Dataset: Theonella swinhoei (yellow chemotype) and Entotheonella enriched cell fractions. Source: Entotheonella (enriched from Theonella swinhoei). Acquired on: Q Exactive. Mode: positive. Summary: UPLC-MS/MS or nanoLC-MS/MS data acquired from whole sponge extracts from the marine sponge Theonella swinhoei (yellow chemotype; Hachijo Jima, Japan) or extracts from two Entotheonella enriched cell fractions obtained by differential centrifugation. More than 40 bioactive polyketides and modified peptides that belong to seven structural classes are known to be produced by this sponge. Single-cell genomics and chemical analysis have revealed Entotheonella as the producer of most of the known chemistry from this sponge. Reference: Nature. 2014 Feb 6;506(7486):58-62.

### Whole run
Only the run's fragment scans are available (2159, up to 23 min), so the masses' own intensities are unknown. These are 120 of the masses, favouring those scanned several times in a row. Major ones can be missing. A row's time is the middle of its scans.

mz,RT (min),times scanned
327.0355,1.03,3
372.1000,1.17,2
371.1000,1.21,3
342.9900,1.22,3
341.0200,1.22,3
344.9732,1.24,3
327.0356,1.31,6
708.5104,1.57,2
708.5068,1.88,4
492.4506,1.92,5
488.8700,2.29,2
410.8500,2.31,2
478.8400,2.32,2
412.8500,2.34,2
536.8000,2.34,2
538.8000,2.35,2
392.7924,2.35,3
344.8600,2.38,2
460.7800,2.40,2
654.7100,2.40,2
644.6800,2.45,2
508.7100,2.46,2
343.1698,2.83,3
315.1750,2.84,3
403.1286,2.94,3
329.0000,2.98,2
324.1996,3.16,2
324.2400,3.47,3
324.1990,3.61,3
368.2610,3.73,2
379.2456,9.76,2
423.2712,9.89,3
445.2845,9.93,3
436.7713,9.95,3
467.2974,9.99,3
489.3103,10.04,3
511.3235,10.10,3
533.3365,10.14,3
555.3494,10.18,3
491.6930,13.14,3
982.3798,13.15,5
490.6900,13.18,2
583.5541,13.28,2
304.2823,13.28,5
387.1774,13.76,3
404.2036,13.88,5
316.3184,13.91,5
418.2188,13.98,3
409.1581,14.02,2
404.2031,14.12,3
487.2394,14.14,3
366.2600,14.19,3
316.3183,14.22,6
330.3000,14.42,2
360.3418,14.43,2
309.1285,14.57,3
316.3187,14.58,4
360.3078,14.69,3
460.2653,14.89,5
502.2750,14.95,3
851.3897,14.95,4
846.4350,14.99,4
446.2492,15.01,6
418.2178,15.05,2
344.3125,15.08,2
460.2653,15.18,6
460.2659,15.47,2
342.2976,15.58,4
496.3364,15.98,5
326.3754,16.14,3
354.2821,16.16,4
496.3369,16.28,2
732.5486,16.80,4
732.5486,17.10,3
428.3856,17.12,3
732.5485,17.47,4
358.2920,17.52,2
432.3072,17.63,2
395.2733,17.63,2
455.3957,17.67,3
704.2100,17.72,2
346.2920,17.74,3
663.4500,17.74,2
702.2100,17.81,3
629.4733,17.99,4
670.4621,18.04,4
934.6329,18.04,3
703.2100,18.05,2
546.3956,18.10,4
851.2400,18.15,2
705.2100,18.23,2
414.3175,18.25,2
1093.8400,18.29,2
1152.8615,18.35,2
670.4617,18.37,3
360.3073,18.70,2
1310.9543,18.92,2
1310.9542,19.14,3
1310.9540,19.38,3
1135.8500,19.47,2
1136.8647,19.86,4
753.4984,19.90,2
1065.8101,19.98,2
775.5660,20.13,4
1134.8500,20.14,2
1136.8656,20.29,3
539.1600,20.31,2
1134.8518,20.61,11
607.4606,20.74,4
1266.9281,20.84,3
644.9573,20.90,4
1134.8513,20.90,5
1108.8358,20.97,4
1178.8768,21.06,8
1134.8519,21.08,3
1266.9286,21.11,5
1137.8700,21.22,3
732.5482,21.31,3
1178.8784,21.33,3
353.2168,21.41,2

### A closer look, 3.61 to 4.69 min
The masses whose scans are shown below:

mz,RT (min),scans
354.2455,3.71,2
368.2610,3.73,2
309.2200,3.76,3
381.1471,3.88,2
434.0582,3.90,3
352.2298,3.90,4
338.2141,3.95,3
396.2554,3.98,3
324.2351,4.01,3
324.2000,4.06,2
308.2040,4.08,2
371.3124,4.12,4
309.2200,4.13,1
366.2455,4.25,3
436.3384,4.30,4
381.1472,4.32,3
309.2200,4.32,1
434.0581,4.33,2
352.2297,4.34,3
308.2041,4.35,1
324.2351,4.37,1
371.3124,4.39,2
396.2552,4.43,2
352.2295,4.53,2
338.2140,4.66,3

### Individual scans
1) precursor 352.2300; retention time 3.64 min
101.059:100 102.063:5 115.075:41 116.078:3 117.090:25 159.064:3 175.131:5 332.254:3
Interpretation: Tentative formulas, best first: C16H34NO7+ 0.74. The first would be C16H30O7 as [M+NH4]+. Under C16H34NO7+: fragment formulas: 117.090 C6H13O2+, 115.075 C6H11O2+, 101.059 C5H9O2+.

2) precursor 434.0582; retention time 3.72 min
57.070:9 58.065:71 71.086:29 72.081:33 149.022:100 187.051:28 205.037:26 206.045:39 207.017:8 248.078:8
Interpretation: Tentative formulas, best first: C17H18NNaO9P+ 0.15; C18H18ClNNaO8+ 0.14. Low-mass fragments fit 72.081 C4H10N+, 71.086 C5H11+, 58.065 C3H8N+.

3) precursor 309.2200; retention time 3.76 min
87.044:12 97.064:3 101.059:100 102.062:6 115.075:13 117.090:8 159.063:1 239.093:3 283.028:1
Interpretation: Low-mass fragments fit 117.090 C6H13O2+, 101.059 C5H9O2+, 87.044 C4H7O2+.

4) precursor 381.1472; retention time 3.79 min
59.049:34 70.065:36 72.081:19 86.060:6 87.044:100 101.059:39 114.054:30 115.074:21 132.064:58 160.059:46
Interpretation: [M+H]+ of C14H24N2O10; best candidate, uncertain: EGTA, O=C(O)CN(CCOCCOCCN(CC(=O)O)CC(=O)O)CC(=O)O. Confidence 0.57.
Structure candidates for C14H24N2O10 [M+H]+, most likely first: EGTA, O=C(O)CN(CCOCCOCCN(CC(=O)O)CC(=O)O)CC(=O)O 0.57; CC(OCCN(CC(=O)O)CC(=O)O)OCCN(CC(=O)O)CC(=O)O 0.06; CCN(CC(=O)O)C(OCCOC(C(=O)O)N(CC)CC(=O)O)C(=O)O 0.06; O=C(O)CN(CCN(CC(=O)O)C(CCO)(CCO)C(=O)O)CC(=O)O 0.05; CCN(CC(=O)O)C(OC(C)OC(C(=O)O)N(CC)CC(=O)O)C(=O)O 0.04; none of these 0.22
Annotated peaks: 59.049 = C3H7O+; 70.065 = C4H8N+; 72.081 = C4H10N+; 86.060 = C4H8NO+; 87.044 = C4H7O2+; 101.059 = C5H9O2+; 114.054 = C5H8NO2+; 115.074 = C6H11O2+; 132.064 = C5H10NO3+; 160.059 = C6H10NO4+

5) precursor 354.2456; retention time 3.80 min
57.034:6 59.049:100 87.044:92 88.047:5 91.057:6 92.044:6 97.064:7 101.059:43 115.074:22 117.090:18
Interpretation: Likely formula C16H32O7 ([M+NH4]+, ion C16H36NO7+). Confidence 0.83.
Annotated peaks: 57.034 = C3H5O+; 59.049 = C3H7O+; 87.044 = C4H7O2+; 97.064 = C6H9O+; 101.059 = C5H9O2+; 115.074 = C6H11O2+; 117.090 = C6H13O2+

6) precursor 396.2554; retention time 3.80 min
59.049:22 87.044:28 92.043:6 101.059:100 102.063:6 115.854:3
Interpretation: Tentative formulas, best first: C18H38NO8+ 0.72. The first would be C18H34O8 as [M+NH4]+. Under C18H38NO8+: assigned ions: 101.059 C5H9O2+, 87.044 C4H7O2+, 59.049 C3H7O+.

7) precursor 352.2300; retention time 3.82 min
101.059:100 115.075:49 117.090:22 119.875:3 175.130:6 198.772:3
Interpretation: Tentative formulas, best first: C16H34NO7+ 0.70. The first would be C16H30O7 as [M+NH4]+. Under C16H34NO7+: fragments: 117.090 C6H13O2+, 115.075 C6H11O2+, 101.059 C5H9O2+.

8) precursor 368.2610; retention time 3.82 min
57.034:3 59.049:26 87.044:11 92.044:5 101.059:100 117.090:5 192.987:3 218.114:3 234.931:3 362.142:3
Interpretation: Likely formula C17H34O7 ([M+NH4]+, ion C17H38NO7+). Confidence 0.91.
Annotated peaks: 59.049 = C3H7O+; 87.044 = C4H7O2+; 101.059 = C5H9O2+; 117.090 = C6H13O2+

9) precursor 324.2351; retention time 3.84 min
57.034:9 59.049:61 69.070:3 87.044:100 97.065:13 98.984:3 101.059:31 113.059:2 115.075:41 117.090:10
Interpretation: Likely formula C15H30O6 ([M+NH4]+, ion C15H34NO6+). Confidence 0.75.
Annotated peaks: 57.034 = C3H5O+; 59.049 = C3H7O+; 87.044 = C4H7O2+; 97.065 = C6H9O+; 101.059 = C5H9O2+; 115.075 = C6H11O2+; 117.090 = C6H13O2+

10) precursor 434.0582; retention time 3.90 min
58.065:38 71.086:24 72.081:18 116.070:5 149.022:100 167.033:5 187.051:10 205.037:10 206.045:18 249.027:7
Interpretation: Tentative formulas, best first: C18H18ClNNaO8+ 0.31. Low-mass fragments fit 116.070 C5H10NO2+, 72.081 C4H10N+, 71.086 C5H11+, 58.065 C3H8N+.

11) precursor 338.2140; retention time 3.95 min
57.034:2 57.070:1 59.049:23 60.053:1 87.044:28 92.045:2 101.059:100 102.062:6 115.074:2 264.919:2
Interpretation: Ion formula probably C15H32NO7+. Confidence 0.63.
Structure candidates for C15H28O7 [M+NH4]+, most likely first: 2-[2-[2-(2-acetyloxypropoxy)propoxy]propoxy]ethyl acetate, CC(=O)OCCOCC(C)OCC(C)OCC(C)OC(C)=O 0.15; none of these 0.85
Annotated peaks: 59.049 = C3H7O+; 87.044 = C4H7O2+; 101.059 = C5H9O2+

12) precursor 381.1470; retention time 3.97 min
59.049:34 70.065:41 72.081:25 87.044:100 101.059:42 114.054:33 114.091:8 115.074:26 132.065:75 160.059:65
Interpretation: [M+H]+ of C14H24N2O10; best candidate, uncertain: EGTA, O=C(O)CN(CCOCCOCCN(CC(=O)O)CC(=O)O)CC(=O)O. Confidence 0.58.
Structure candidates for C14H24N2O10 [M+H]+, most likely first: EGTA, O=C(O)CN(CCOCCOCCN(CC(=O)O)CC(=O)O)CC(=O)O 0.58; CC(OCCN(CC(=O)O)CC(=O)O)OCCN(CC(=O)O)CC(=O)O 0.06; CCN(CC(=O)O)C(OCCOC(C(=O)O)N(CC)CC(=O)O)C(=O)O 0.06; O=C(O)CN(CCN(CC(=O)O)C(CCO)(CCO)C(=O)O)CC(=O)O 0.05; CCN(CC(=O)O)C(OC(C)OC(C(=O)O)N(CC)CC(=O)O)C(=O)O 0.04; none of these 0.21
Annotated peaks: 59.049 = C3H7O+; 70.065 = C4H8N+; 72.081 = C4H10N+; 87.044 = C4H7O2+; 101.059 = C5H9O2+; 114.054 = C5H8NO2+; 114.091 = C6H12NO+; 115.074 = C6H11O2+; 132.065 = C5H10NO3+; 160.059 = C6H10NO4+

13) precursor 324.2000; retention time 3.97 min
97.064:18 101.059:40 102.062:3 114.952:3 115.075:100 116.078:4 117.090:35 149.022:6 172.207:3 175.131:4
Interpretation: Likely formula C14H26O7 ([M+NH4]+, ion C14H30NO7+). A better scan would help confirm this. Confidence 0.71.
Annotated peaks: 97.064 = C6H9O+; 101.059 = C5H9O2+; 115.075 = C6H11O2+; 117.090 = C6H13O2+; 149.022 = C8H5O3+

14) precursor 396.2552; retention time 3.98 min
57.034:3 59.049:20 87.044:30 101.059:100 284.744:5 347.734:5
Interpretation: Tentative formulas, best first: C18H38NO8+ 0.70. The first would be C18H34O8 as [M+NH4]+. Under C18H38NO8+: fragments: 101.059 C5H9O2+, 87.044 C4H7O2+, 59.049 C3H7O+.

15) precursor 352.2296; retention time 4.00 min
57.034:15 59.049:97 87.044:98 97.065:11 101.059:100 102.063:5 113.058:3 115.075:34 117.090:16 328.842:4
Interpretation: Tentative formulas, best first: C16H34NO7+ 0.85. The first would be C16H30O7 as [M+NH4]+. Under C16H34NO7+: fragment formulas: 117.090 C6H13O2+, 115.075 C6H11O2+, 101.059 C5H9O2+, 97.065 C6H9O+, 87.044 C4H7O2+, 59.049 C3H7O+, 57.034 C3H5O+.

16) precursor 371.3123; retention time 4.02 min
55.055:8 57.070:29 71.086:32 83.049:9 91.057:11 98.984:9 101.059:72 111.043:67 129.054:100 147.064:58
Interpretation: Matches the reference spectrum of Di(2-ethylhexyl) adipate. Formula C22H42O4, ion [M+H]+, structure C(=O)(CCCCC(=O)OCC(CC)CCCC)OCC(CC)CCCC. Regioisomers cannot be ruled out by MS2.
Annotated peaks: 55.055 = C4H7+; 57.070 = C4H9+ (*CCCC); 71.086 = C5H11+; 83.049 = C5H7O+; 101.059 = C5H9O2+; 111.043 = C6H7O2+; 129.054 = C6H9O3+; 147.064 = C6H11O4+

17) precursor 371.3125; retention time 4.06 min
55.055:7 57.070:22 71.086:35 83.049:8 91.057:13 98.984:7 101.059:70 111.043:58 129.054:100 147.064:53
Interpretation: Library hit: Di(2-ethylhexyl) adipate; C22H42O4; [M+H]+; CCCCC(CC)COC(=O)CCCCC(=O)OCC(CC)CCCC.
Annotated peaks: 55.055 = C4H7+; 57.070 = C4H9+ (*CCCC); 71.086 = C5H11+; 83.049 = C5H7O+; 101.059 = C5H9O2+; 111.043 = C6H7O2+; 129.054 = C6H9O3+; 147.064 = C6H11O4+

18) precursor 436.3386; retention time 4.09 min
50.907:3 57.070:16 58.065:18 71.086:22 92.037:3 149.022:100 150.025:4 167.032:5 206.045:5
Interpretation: Likely formula C26H42O4 ([M+NH4]+, ion C26H46NO4+). Confidence 0.90. Likely class: Benzene and substituted derivatives.
Structure candidates for C26H42O4 [M+NH4]+, most likely first: Dinonyl phthalate, CCCCCCCCCOC(=O)c1ccccc1C(=O)OCCCCCCCCC 0.11; Octyl decyl phthalate, CCCCCCCCCCOC(=O)c1ccccc1C(=O)OCCCCCCCC 0.05; 1-O-heptyl 2-O-undecyl benzene-1,2-dicarboxylate, CCCCCCCCCCCOC(=O)c1ccccc1C(=O)OCCCCCCC 0.04; bis(2-ethylheptyl) benzene-1,2-dicarboxylate, CCCCCC(CC)COC(=O)c1ccccc1C(=O)OCC(CC)CCCCC 0.03; none of these 0.77
Annotated peaks: 57.070 = C4H9+; 71.086 = C5H11+; 149.022 = C8H5O3+; 167.032 = C8H7O4+

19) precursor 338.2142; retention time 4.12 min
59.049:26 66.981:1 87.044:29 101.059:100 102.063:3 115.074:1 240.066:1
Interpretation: Ion formula probably C15H32NO7+. Confidence 0.63.
Structure candidates for C15H28O7 [M+NH4]+, most likely first: 2-[2-[2-(2-acetyloxypropoxy)propoxy]propoxy]ethyl acetate, CC(=O)OCCOCC(C)OCC(C)OCC(C)OC(C)=O 0.15; none of these 0.85
Annotated peaks: 59.049 = C3H7O+; 87.044 = C4H7O2+; 101.059 = C5H9O2+

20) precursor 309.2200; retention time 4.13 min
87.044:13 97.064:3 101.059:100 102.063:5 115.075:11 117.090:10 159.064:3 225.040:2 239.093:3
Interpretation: Low-mass fragments fit 117.090 C6H13O2+, 101.059 C5H9O2+, 87.044 C4H7O2+.

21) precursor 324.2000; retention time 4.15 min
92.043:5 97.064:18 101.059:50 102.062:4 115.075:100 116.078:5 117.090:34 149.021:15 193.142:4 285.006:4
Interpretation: Tentative formulas, best first: C14H30NO7+ 0.10. Low-mass fragments fit 117.090 C6H13O2+, 115.075 C6H11O2+, 101.059 C5H9O2+, 97.064 C6H9O+.

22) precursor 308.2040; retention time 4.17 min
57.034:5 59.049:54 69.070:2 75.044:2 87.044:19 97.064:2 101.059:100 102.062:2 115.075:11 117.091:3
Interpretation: Composition C14H30NO6+; not identified further. Confidence 0.92.
Annotated peaks: 57.034 = C3H5O+; 59.049 = C3H7O+; 87.044 = C4H7O2+; 101.059 = C5H9O2+; 115.075 = C6H11O2+ (loss of C8H19NO4)

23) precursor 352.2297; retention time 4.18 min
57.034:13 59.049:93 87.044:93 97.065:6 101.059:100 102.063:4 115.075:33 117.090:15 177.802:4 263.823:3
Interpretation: Ion C16H34NO7+; neutral C16H30O7, RDBE 2; structure open.
Annotated peaks: 57.034 = C3H5O+; 59.049 = C3H7O+; 87.044 = C4H7O2+; 97.065 = C6H9O+; 101.059 = C5H9O2+; 115.075 = C6H11O2+; 117.090 = C6H13O2+

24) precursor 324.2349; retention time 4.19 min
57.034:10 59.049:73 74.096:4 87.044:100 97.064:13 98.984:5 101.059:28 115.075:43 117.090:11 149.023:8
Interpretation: Likely formula C15H30O6 ([M+NH4]+, ion C15H34NO6+). Confidence 0.75.
Annotated peaks: 57.034 = C3H5O+; 59.049 = C3H7O+; 87.044 = C4H7O2+; 97.064 = C6H9O+; 101.059 = C5H9O2+; 115.075 = C6H11O2+; 117.090 = C6H13O2+

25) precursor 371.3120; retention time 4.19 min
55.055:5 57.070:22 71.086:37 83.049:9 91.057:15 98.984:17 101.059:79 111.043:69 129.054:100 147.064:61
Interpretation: [M+H]+ of Di(2-ethylhexyl) adipate (C22H42O4); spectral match. CCCCC(CC)COC(=O)CCCCC(=O)OCC(CC)CCCC.
Annotated peaks: 55.055 = C4H7+; 57.070 = C4H9+ (*CCCC); 71.086 = C5H11+; 83.049 = C5H7O+; 101.059 = C5H9O2+; 111.043 = C6H7O2+; 129.054 = C6H9O3+; 147.064 = C6H11O4+

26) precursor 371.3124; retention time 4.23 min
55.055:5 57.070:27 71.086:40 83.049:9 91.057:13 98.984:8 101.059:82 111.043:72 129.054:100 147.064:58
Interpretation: Level 2: Di(2-ethylhexyl) adipate | C22H42O4 | [M+H]+ | CCCCC(CC)COC(=O)CCCCC(=O)OCC(CC)CCCC.
Annotated peaks: 55.055 = C4H7+; 57.070 = C4H9+ (*CCCC); 71.086 = C5H11+; 83.049 = C5H7O+; 101.059 = C5H9O2+; 111.043 = C6H7O2+; 129.054 = C6H9O3+; 147.064 = C6H11O4+

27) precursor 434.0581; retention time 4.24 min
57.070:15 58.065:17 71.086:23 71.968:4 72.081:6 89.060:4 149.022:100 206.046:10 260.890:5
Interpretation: Tentative formulas, best first: C18H18ClNNaO8+ 0.29; C21H12N3O8+ 0.20. Low-mass fragments fit 72.081 C4H10N+, 71.086 C5H11+, 58.065 C3H8N+, 57.070 C4H9+.

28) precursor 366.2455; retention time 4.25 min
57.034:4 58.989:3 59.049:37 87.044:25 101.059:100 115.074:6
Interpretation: Likely formula C17H32O7 ([M+NH4]+, ion C17H36NO7+). Confidence 0.79.
Annotated peaks: 59.049 = C3H7O+; 87.044 = C4H7O2+; 101.059 = C5H9O2+; 115.074 = C6H11O2+

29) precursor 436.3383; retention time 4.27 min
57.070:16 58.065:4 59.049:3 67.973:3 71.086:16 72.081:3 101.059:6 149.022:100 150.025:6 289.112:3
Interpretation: Likely Diisononyl phthalate, CC(C)CCCCCCOC(=O)c1ccccc1C(=O)OCCCCCCC(C)C or a close isomer (C26H42O4, [M+NH4]+). Confidence 0.86. Likely class: Benzene and substituted derivatives.
Structure candidates for C26H42O4 [M+NH4]+, most likely first: Diisononyl phthalate, CC(C)CCCCCCOC(=O)c1ccccc1C(=O)OCCCCCCC(C)C 0.40; Bis(3,5,5-trimethylhexyl) phthalate, CC(CCOC(=O)c1ccccc1C(=O)OCCC(C)CC(C)(C)C)CC(C)(C)C 0.06; Dinonyl phthalate, CCCCCCCCCOC(=O)c1ccccc1C(=O)OCCCCCCCCC 0.04; none of these 0.50
Annotated peaks: 57.070 = C4H9+; 71.086 = C5H11+; 101.059 = C5H9O2+; 149.022 = C8H5O3+

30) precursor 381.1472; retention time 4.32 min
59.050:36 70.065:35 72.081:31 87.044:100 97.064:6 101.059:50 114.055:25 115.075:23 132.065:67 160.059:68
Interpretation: [M+H]+ of C14H24N2O10; best candidate, uncertain: EGTA, O=C(O)CN(CCOCCOCCN(CC(=O)O)CC(=O)O)CC(=O)O. Confidence 0.57. Likely class: Carboxylic acids and derivatives.
Structure candidates for C14H24N2O10 [M+H]+, most likely first: EGTA, O=C(O)CN(CCOCCOCCN(CC(=O)O)CC(=O)O)CC(=O)O 0.57; CC(OCCN(CC(=O)O)CC(=O)O)OCCN(CC(=O)O)CC(=O)O 0.06; CCN(CC(=O)O)C(OCCOC(C(=O)O)N(CC)CC(=O)O)C(=O)O 0.06; O=C(O)CN(CCN(CC(=O)O)C(CCO)(CCO)C(=O)O)CC(=O)O 0.05; CCN(CC(=O)O)C(OC(C)OC(C(=O)O)N(CC)CC(=O)O)C(=O)O 0.04; none of these 0.22
Annotated peaks: 59.050 = C3H7O+; 70.065 = C4H8N+; 72.081 = C4H10N+; 87.044 = C4H7O2+; 97.064 = C6H9O+; 101.059 = C5H9O2+; 114.055 = C5H8NO2+; 115.075 = C6H11O2+; 132.065 = C5H10NO3+; 160.059 = C6H10NO4+

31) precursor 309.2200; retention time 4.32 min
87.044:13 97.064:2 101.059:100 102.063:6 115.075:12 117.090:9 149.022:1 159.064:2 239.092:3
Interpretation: Low-mass fragments fit 117.090 C6H13O2+, 101.059 C5H9O2+, 87.044 C4H7O2+.

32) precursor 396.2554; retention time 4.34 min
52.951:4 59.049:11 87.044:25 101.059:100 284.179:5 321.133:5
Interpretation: Tentative formulas, best first: C18H38NO8+ 0.69. The first would be C18H34O8 as [M+NH4]+. Under C18H38NO8+: assigned ions: 101.059 C5H9O2+, 87.044 C4H7O2+, 59.049 C3H7O+.

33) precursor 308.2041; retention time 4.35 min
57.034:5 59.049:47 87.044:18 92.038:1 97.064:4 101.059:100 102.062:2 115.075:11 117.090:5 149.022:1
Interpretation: Composition C14H30NO6+; not identified further. Confidence 0.92.
Annotated peaks: 57.034 = C3H5O+; 59.049 = C3H7O+; 87.044 = C4H7O2+; 97.064 = C6H9O+; 101.059 = C5H9O2+; 115.075 = C6H11O2+ (loss of C8H19NO4); 117.090 = C6H13O2+ (loss of C8H17NO4)

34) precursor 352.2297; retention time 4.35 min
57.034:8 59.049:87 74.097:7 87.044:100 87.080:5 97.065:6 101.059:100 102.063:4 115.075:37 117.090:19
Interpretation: Tentative formulas, best first: C16H34NO7+ 0.90. Under C16H34NO7+: assigned product ions: 117.090 C6H13O2+, 115.075 C6H11O2+, 101.059 C5H9O2+, 97.065 C6H9O+, 87.080 C5H11O+, 87.044 C4H7O2+, 59.049 C3H7O+, 57.034 C3H5O+.

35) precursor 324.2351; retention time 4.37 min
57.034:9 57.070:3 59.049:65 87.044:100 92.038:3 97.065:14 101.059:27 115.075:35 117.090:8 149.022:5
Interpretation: Likely formula C15H30O6 ([M+NH4]+, ion C15H34NO6+). Confidence 0.75.
Annotated peaks: 57.034 = C3H5O+; 59.049 = C3H7O+; 87.044 = C4H7O2+; 97.065 = C6H9O+; 101.059 = C5H9O2+; 115.075 = C6H11O2+; 117.090 = C6H13O2+

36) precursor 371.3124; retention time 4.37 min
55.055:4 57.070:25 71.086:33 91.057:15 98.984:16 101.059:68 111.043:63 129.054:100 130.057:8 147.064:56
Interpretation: [M+H]+ of Di(2-ethylhexyl) adipate (C22H42O4); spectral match. C(OC(=O)CCCCC(=O)OCC(CC)CCCC)C(CC)CCCC.
Annotated peaks: 55.055 = C4H7+; 57.070 = C4H9+ (*CCCC); 71.086 = C5H11+; 101.059 = C5H9O2+; 111.043 = C6H7O2+; 129.054 = C6H9O3+; 147.064 = C6H11O4+

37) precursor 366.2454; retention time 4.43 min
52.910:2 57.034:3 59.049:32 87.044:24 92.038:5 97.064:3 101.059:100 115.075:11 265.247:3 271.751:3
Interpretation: Likely formula C17H32O7 ([M+NH4]+, ion C17H36NO7+). Confidence 0.78.
Annotated peaks: 59.049 = C3H7O+; 87.044 = C4H7O2+; 101.059 = C5H9O2+; 115.075 = C6H11O2+

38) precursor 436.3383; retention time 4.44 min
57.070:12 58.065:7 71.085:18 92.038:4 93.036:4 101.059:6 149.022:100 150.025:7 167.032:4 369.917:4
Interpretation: Likely formula C26H42O4 ([M+NH4]+, ion C26H46NO4+). Confidence 0.90.
Structure candidates for C26H42O4 [M+NH4]+, most likely first: Dinonyl phthalate, CCCCCCCCCOC(=O)c1ccccc1C(=O)OCCCCCCCCC 0.11; Octyl decyl phthalate, CCCCCCCCCCOC(=O)c1ccccc1C(=O)OCCCCCCCC 0.05; 1-O-heptyl 2-O-undecyl benzene-1,2-dicarboxylate, CCCCCCCCCCCOC(=O)c1ccccc1C(=O)OCCCCCCC 0.04; bis(2-ethylheptyl) benzene-1,2-dicarboxylate, CCCCCC(CC)COC(=O)c1ccccc1C(=O)OCC(CC)CCCCC 0.03; none of these 0.77
Annotated peaks: 57.070 = C4H9+; 71.085 = C5H11+; 101.059 = C5H9O2+; 149.022 = C8H5O3+

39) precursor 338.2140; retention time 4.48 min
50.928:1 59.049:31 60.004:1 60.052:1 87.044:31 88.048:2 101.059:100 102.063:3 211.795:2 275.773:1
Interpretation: Ion formula probably C15H32NO7+. Confidence 0.63.
Structure candidates for C15H28O7 [M+NH4]+, most likely first: 2-[2-[2-(2-acetyloxypropoxy)propoxy]propoxy]ethyl acetate, CC(=O)OCCOCC(C)OCC(C)OCC(C)OC(C)=O 0.15; none of these 0.85
Annotated peaks: 59.049 = C3H7O+; 87.044 = C4H7O2+; 101.059 = C5H9O2+

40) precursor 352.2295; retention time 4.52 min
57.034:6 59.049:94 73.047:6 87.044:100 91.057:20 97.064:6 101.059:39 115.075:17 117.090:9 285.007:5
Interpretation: Tentative formulas, best first: C16H34NO7+ 0.81. The first would be C16H30O7 as [M+NH4]+. Under C16H34NO7+: fragment formulas: 117.090 C6H13O2+, 115.075 C6H11O2+, 101.059 C5H9O2+, 97.064 C6H9O+, 87.044 C4H7O2+, 59.049 C3H7O+, 57.034 C3H5O+.

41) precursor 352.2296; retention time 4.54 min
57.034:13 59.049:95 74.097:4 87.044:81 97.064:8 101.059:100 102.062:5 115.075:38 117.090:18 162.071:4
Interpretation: Tentative formulas, best first: C16H34NO7+ 0.85. The first would be C16H30O7 as [M+NH4]+. Under C16H34NO7+: fragments: 117.090 C6H13O2+, 115.075 C6H11O2+, 101.059 C5H9O2+, 97.064 C6H9O+, 87.044 C4H7O2+, 59.049 C3H7O+, 57.034 C3H5O+.

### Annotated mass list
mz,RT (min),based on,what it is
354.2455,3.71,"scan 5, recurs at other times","probably C16H32O7 [M+NH4]+ (perhaps background, or a peak's tail)"
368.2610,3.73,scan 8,probably C17H34O7 [M+NH4]+
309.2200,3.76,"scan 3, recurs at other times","unknown (perhaps background, or a peak's tail)"
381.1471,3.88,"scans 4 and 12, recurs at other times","tentatively EGTA, C14H24N2O10 [M+H]+, usually a lab contaminant (perhaps background, or a peak's tail)"
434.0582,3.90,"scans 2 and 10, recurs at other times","unknown (perhaps background, or a peak's tail)"
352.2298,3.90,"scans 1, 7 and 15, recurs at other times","unknown (perhaps background, or a peak's tail)"
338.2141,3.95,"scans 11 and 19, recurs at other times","tentatively C15H32NO7+ (perhaps background, or a peak's tail)"
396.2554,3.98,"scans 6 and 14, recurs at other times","unknown (perhaps background, or a peak's tail)"
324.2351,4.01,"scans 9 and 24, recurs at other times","probably C15H30O6 [M+NH4]+ (perhaps background, or a peak's tail)"
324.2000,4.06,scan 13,probably C14H26O7 [M+NH4]+
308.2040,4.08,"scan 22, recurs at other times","C14H30NO6+ (perhaps background, or a peak's tail)"
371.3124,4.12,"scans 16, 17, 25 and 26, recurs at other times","putatively Di(2-ethylhexyl) adipate, C22H42O4 [M+H]+, usually a lab contaminant (perhaps background, or a peak's tail)"
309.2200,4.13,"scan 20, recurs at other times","unknown (perhaps background, or a peak's tail)"
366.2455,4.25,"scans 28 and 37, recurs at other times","probably C17H32O7 [M+NH4]+ (perhaps background, or a peak's tail)"
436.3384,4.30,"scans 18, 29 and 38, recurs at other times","likely Diisononyl phthalate or an isomer, C26H42O4 [M+NH4]+, usually a lab contaminant (perhaps background, or a peak's tail)"
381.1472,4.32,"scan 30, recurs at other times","tentatively EGTA, C14H24N2O10 [M+H]+, usually a lab contaminant (perhaps background, or a peak's tail)"
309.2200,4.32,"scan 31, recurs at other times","unknown (perhaps background, or a peak's tail)"
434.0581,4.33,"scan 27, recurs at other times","unknown (perhaps background, or a peak's tail)"
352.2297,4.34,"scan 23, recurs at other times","C16H34NO7+ (perhaps background, or a peak's tail)"
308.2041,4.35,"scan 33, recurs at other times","C14H30NO6+ (perhaps background, or a peak's tail)"
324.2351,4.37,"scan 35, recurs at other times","probably C15H30O6 [M+NH4]+ (perhaps background, or a peak's tail)"
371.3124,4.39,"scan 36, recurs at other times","putatively Di(2-ethylhexyl) adipate, C22H42O4 [M+H]+, usually a lab contaminant (perhaps background, or a peak's tail)"
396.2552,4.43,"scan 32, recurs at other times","unknown (perhaps background, or a peak's tail)"
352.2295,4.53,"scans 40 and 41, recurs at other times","unknown (perhaps background, or a peak's tail)"
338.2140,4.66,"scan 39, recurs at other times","tentatively C15H32NO7+ (perhaps background, or a peak's tail)"